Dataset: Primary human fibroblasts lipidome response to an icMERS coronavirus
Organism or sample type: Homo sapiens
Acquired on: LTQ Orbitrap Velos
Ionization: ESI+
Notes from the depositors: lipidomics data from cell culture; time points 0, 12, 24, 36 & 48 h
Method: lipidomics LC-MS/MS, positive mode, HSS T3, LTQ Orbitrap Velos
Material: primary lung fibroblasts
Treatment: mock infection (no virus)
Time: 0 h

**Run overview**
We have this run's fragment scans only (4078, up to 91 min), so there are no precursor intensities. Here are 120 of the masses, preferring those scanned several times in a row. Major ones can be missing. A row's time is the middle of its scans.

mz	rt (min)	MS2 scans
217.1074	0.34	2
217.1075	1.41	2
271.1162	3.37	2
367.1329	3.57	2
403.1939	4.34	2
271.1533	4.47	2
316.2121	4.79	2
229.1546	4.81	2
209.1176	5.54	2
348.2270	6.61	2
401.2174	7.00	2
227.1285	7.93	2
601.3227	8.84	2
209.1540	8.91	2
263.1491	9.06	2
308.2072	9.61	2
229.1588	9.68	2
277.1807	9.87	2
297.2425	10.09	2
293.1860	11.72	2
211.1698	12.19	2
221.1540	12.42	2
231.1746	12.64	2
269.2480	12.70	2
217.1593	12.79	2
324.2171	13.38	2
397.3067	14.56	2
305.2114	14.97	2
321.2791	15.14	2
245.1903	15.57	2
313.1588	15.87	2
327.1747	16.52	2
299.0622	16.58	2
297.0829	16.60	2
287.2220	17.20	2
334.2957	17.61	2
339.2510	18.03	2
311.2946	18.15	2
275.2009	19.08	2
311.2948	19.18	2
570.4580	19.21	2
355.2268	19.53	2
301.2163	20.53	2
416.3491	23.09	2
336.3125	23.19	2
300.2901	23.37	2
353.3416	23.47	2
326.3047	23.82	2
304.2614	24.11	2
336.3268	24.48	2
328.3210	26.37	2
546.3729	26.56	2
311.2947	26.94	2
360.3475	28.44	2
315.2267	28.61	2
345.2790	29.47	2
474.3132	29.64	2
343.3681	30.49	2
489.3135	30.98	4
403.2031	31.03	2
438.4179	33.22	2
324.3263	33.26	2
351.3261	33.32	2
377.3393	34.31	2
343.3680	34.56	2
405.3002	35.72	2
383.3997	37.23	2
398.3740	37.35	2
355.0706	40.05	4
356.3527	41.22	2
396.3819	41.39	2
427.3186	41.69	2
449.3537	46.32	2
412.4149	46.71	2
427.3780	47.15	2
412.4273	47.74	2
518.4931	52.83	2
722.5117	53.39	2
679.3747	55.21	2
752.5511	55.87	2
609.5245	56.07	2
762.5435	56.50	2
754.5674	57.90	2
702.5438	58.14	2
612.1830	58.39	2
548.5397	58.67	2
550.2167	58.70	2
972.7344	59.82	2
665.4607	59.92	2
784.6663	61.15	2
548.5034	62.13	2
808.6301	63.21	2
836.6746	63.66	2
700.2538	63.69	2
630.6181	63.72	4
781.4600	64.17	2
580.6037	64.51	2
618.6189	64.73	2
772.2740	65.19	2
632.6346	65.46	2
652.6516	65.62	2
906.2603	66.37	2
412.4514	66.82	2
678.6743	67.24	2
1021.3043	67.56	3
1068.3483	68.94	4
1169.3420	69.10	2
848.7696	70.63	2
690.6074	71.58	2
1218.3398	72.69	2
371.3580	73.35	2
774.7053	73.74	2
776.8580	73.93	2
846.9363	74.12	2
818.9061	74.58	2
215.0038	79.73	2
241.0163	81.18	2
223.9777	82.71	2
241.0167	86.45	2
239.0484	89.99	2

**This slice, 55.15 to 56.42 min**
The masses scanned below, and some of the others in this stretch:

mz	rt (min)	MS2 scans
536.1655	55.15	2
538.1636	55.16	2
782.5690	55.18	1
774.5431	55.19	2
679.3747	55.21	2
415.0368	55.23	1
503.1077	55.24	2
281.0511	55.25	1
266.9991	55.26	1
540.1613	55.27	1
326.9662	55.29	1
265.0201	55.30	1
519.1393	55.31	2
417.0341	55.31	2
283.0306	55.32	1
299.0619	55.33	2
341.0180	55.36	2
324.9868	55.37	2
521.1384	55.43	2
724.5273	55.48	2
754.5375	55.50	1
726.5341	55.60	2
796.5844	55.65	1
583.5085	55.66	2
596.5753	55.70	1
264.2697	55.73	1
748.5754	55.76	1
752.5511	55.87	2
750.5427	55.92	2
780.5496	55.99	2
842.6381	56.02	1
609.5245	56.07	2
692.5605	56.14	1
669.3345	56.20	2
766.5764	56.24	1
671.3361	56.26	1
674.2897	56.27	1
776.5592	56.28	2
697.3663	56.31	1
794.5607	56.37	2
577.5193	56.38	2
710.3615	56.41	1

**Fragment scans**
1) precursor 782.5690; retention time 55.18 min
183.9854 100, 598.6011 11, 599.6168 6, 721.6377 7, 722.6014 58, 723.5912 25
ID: Best ion formula, uncertain: C44H81NO8P+. Some main peaks are unassigned, so the spectrum may be mixed.

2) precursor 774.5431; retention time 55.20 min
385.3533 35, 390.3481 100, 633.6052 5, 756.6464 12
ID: Ion formula C45H77NO7P+; adduct and structure open. This scan alone may not settle the call.

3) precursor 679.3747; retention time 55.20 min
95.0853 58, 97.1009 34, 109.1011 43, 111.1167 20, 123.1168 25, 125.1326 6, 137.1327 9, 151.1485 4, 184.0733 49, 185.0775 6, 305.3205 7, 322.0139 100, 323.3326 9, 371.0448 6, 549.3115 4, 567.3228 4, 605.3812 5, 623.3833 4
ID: By mass alone: 137.1327 C10H17+, 125.1326 C9H17+, 123.1168 C9H15+, 111.1167 C8H15+, 109.1011 C8H13+, 97.1009 C7H13+, 95.0853 C7H11+.

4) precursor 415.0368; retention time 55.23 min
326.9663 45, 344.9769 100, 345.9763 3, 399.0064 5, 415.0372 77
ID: Reads as inorganic or metal-containing ion.

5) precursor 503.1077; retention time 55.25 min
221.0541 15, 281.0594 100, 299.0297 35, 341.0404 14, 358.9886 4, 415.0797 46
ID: Reads as siloxane background ion. This scan alone may not settle the call.

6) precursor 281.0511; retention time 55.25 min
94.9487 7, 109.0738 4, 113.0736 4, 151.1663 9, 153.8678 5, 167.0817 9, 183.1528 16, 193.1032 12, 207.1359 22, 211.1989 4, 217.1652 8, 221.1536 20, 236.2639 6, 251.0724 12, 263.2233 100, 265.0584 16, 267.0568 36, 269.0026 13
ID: Best ion formula, uncertain: C12H14N2O2PS+. This ion alone may not settle the call. Some main peaks are unassigned, so the spectrum may be mixed.

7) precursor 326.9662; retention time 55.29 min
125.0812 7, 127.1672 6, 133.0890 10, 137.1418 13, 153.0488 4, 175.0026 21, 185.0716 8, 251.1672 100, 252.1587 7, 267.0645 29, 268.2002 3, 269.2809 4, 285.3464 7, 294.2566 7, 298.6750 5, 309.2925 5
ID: Reads as inorganic or metal-containing ion. This scan alone may not settle the call.

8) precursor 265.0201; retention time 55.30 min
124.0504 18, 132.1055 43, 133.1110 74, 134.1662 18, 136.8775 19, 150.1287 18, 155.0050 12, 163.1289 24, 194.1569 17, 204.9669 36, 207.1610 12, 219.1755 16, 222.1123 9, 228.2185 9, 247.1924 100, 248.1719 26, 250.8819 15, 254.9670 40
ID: Reads as inorganic or metal-containing ion. This scan alone may not settle the call.

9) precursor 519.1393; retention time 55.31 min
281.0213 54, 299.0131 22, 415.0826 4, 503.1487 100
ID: Reads as siloxane background ion. This scan alone may not settle the call.

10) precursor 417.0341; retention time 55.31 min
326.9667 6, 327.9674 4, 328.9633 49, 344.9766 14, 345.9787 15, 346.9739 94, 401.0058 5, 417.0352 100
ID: Reads as inorganic or metal-containing ion.

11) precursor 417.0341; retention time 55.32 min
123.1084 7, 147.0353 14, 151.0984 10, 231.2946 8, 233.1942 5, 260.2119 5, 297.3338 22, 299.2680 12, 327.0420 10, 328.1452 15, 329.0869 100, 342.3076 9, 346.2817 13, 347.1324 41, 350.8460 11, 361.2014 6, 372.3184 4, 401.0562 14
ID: Reads as inorganic or metal-containing ion. This scan alone may not settle the call.

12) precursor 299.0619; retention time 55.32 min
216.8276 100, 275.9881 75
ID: Best ion formula, uncertain: C12H16N2O3PS+. This scan alone may not settle the call.

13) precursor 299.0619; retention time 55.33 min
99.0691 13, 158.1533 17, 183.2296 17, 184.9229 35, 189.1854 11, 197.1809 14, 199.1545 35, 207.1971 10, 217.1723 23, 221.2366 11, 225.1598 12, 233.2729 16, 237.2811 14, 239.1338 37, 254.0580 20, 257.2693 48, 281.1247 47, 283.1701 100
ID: Best ion formula, uncertain: C12H16N2O3PS+. This scan alone may not settle the call. Some main peaks are unassigned, so the spectrum may be mixed.

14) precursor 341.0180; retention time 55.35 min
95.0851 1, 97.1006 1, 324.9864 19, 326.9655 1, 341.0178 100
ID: Formula candidates: C12H15Cl2O7+ 0.10. By mass alone: 95.0851 C7H11+.

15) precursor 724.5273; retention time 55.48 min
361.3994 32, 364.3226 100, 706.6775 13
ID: Ion formula C41H75NO7P+; adduct and structure open. This scan alone may not settle the call.
Peak assignments:
- 364.3226 C23H42NO2+

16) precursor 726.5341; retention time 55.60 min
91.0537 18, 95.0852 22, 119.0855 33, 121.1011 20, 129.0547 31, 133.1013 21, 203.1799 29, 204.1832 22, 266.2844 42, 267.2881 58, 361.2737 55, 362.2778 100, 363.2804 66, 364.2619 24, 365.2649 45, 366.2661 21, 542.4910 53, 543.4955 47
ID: By mass alone: 133.1013 C10H13+, 121.1011 C9H13+, 119.0855 C9H11+, 95.0852 C7H11+, 91.0537 C7H7+. Possible markers: 91.0537 (benzyl or tropylium).

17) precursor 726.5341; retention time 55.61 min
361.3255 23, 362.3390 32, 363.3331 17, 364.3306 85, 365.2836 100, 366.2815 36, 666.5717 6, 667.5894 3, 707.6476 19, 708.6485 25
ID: Best ion formula, uncertain: C41H75NO7P+. What was isolated is the M+2 isotope of that ion.

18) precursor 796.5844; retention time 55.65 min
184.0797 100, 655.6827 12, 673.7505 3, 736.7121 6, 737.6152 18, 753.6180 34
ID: Best ion formula, uncertain: C45H83NO8P+. This scan alone may not settle the call. Some main peaks are unassigned, so the spectrum may be mixed.

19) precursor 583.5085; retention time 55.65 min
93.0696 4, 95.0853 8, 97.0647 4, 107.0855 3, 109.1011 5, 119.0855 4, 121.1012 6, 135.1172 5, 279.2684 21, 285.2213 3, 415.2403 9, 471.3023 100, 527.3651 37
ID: By mass alone: 121.1012 C9H13+, 109.1011 C8H13+, 95.0853 C7H11+.

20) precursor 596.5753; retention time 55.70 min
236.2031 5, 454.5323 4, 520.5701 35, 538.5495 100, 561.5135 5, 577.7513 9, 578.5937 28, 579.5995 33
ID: Reads as inorganic or metal-containing ion.

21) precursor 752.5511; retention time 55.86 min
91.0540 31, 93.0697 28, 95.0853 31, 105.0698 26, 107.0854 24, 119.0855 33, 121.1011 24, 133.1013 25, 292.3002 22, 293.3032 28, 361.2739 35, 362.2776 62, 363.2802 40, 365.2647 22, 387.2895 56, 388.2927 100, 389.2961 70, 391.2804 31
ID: Best ion formula, uncertain: C43H77NO7P+. What was isolated is the M+2 isotope of that ion.

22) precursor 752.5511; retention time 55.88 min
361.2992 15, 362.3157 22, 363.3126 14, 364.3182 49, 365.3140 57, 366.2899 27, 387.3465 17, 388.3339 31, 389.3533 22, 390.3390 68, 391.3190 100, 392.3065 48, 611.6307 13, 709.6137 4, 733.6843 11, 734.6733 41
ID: Best ion formula, uncertain: C43H77NO7P+. What was isolated is the M+2 isotope of that ion.

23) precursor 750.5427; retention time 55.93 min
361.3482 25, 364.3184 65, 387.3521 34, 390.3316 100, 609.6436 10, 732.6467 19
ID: Ion formula C43H77NO7P+; adduct and structure open. This scan alone may not settle the call.

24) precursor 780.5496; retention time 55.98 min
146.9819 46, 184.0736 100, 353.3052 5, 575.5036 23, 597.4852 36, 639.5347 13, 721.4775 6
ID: Best ion formula, uncertain: C42H80NNaO8P+.
Peak assignments:
- 721.4775 C39H71NaO8P+ loss of C3H9N
- 353.3052 C22H41O3+
- 146.9819 C2H5NaO4P+

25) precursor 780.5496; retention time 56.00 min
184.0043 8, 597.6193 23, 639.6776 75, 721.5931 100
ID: Best ion formula, uncertain: C42H80NNaO8P+. This ion alone may not settle the call. Some main peaks are unassigned, so the spectrum may be mixed.

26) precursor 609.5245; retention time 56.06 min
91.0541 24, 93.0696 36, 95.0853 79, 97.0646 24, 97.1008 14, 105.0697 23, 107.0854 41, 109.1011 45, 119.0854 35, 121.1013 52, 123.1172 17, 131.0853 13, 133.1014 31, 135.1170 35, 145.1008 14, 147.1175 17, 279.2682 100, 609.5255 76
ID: Formula candidates: C41H69O3+ 0.89. Top candidate: [M+H]+ of C41H68O3. Assuming C41H69O3+: assigned ions: 279.2682 C19H35O+, 147.1175 C11H15+, 145.1008 C11H13+, 135.1170 C10H15+, 133.1014 C10H13+, 131.0853 C10H11+, 123.1172 C9H15+, 121.1013 C9H13+, 119.0854 C9H11+, 109.1011 C8H13+, 107.0854 C8H11+, 105.0697 C8H9+, 97.1008 C7H13+, 97.0646 C6H9O+, 95.0853 C7H11+, 93.0696 C7H9+, 91.0541 C7H7+.

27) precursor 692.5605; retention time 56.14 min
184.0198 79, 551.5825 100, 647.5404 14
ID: Reads as inorganic or metal-containing ion.

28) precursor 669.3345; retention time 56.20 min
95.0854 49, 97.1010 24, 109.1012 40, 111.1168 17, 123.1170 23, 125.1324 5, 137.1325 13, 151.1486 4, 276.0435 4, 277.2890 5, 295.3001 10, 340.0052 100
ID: By mass alone: 137.1325 C10H17+, 125.1324 C9H17+, 123.1170 C9H15+, 111.1168 C8H15+, 109.1012 C8H13+, 97.1010 C7H13+, 95.0854 C7H11+.

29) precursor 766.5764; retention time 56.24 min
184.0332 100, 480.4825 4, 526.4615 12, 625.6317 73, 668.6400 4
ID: Best ion formula, uncertain: C44H81NO7P+. This scan alone may not settle the call. Some main peaks are unassigned, so the spectrum may be mixed.

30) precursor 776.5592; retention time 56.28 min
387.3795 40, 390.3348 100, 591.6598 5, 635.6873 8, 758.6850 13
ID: Ion formula C45H79NO7P+; adduct and structure open. This scan alone may not settle the call.

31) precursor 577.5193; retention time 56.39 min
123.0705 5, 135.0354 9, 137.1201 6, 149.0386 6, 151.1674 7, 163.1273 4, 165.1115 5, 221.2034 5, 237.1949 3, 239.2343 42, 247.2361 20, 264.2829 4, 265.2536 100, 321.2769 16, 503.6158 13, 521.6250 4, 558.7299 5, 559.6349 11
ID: Best ion formula, uncertain: C37H69O4+. This scan alone may not settle the call.

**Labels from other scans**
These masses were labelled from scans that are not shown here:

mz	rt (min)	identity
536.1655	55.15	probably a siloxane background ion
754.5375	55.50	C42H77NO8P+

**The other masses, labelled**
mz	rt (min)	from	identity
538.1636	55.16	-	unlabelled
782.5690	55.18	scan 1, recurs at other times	tentatively C44H81NO8P+ (the spectrum may be mixed) (perhaps background, or a peak's tail)
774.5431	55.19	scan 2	probably C45H77NO7P+
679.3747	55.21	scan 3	unlabelled
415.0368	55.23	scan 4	probably an inorganic or metal-containing ion
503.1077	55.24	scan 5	probably a siloxane background ion
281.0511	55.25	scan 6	tentatively C12H14N2O2PS+ (the spectrum may be mixed)
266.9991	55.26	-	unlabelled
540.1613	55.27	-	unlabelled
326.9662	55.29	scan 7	probably an inorganic or metal-containing ion
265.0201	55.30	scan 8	probably an inorganic or metal-containing ion
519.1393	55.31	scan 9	probably a siloxane background ion
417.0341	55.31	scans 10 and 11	probably an inorganic or metal-containing ion
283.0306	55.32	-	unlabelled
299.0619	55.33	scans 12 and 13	tentatively C12H16N2O3PS+
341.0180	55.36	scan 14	unlabelled
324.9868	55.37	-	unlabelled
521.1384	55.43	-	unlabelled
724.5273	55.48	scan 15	probably C41H75NO7P+
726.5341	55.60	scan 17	perhaps an isotope peak of C41H75NO7P+
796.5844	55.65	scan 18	tentatively C45H83NO8P+ (the spectrum may be mixed)
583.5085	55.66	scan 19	unlabelled
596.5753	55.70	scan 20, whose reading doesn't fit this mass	unlabelled
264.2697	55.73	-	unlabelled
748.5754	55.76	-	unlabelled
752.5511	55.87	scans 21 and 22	perhaps an isotope peak of C43H77NO7P+
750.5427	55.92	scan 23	probably C43H77NO7P+
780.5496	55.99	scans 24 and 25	tentatively C42H80NNaO8P+
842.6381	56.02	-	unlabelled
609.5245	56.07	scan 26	unlabelled
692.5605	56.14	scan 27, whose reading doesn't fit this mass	unlabelled
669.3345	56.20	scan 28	unlabelled
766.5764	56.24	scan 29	tentatively C44H81NO7P+ (the spectrum may be mixed)
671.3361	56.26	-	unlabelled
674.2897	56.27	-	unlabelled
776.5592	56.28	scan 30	probably C45H79NO7P+
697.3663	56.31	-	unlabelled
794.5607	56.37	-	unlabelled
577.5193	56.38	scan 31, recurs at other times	tentatively C37H69O4+ (perhaps background, or a peak's tail)
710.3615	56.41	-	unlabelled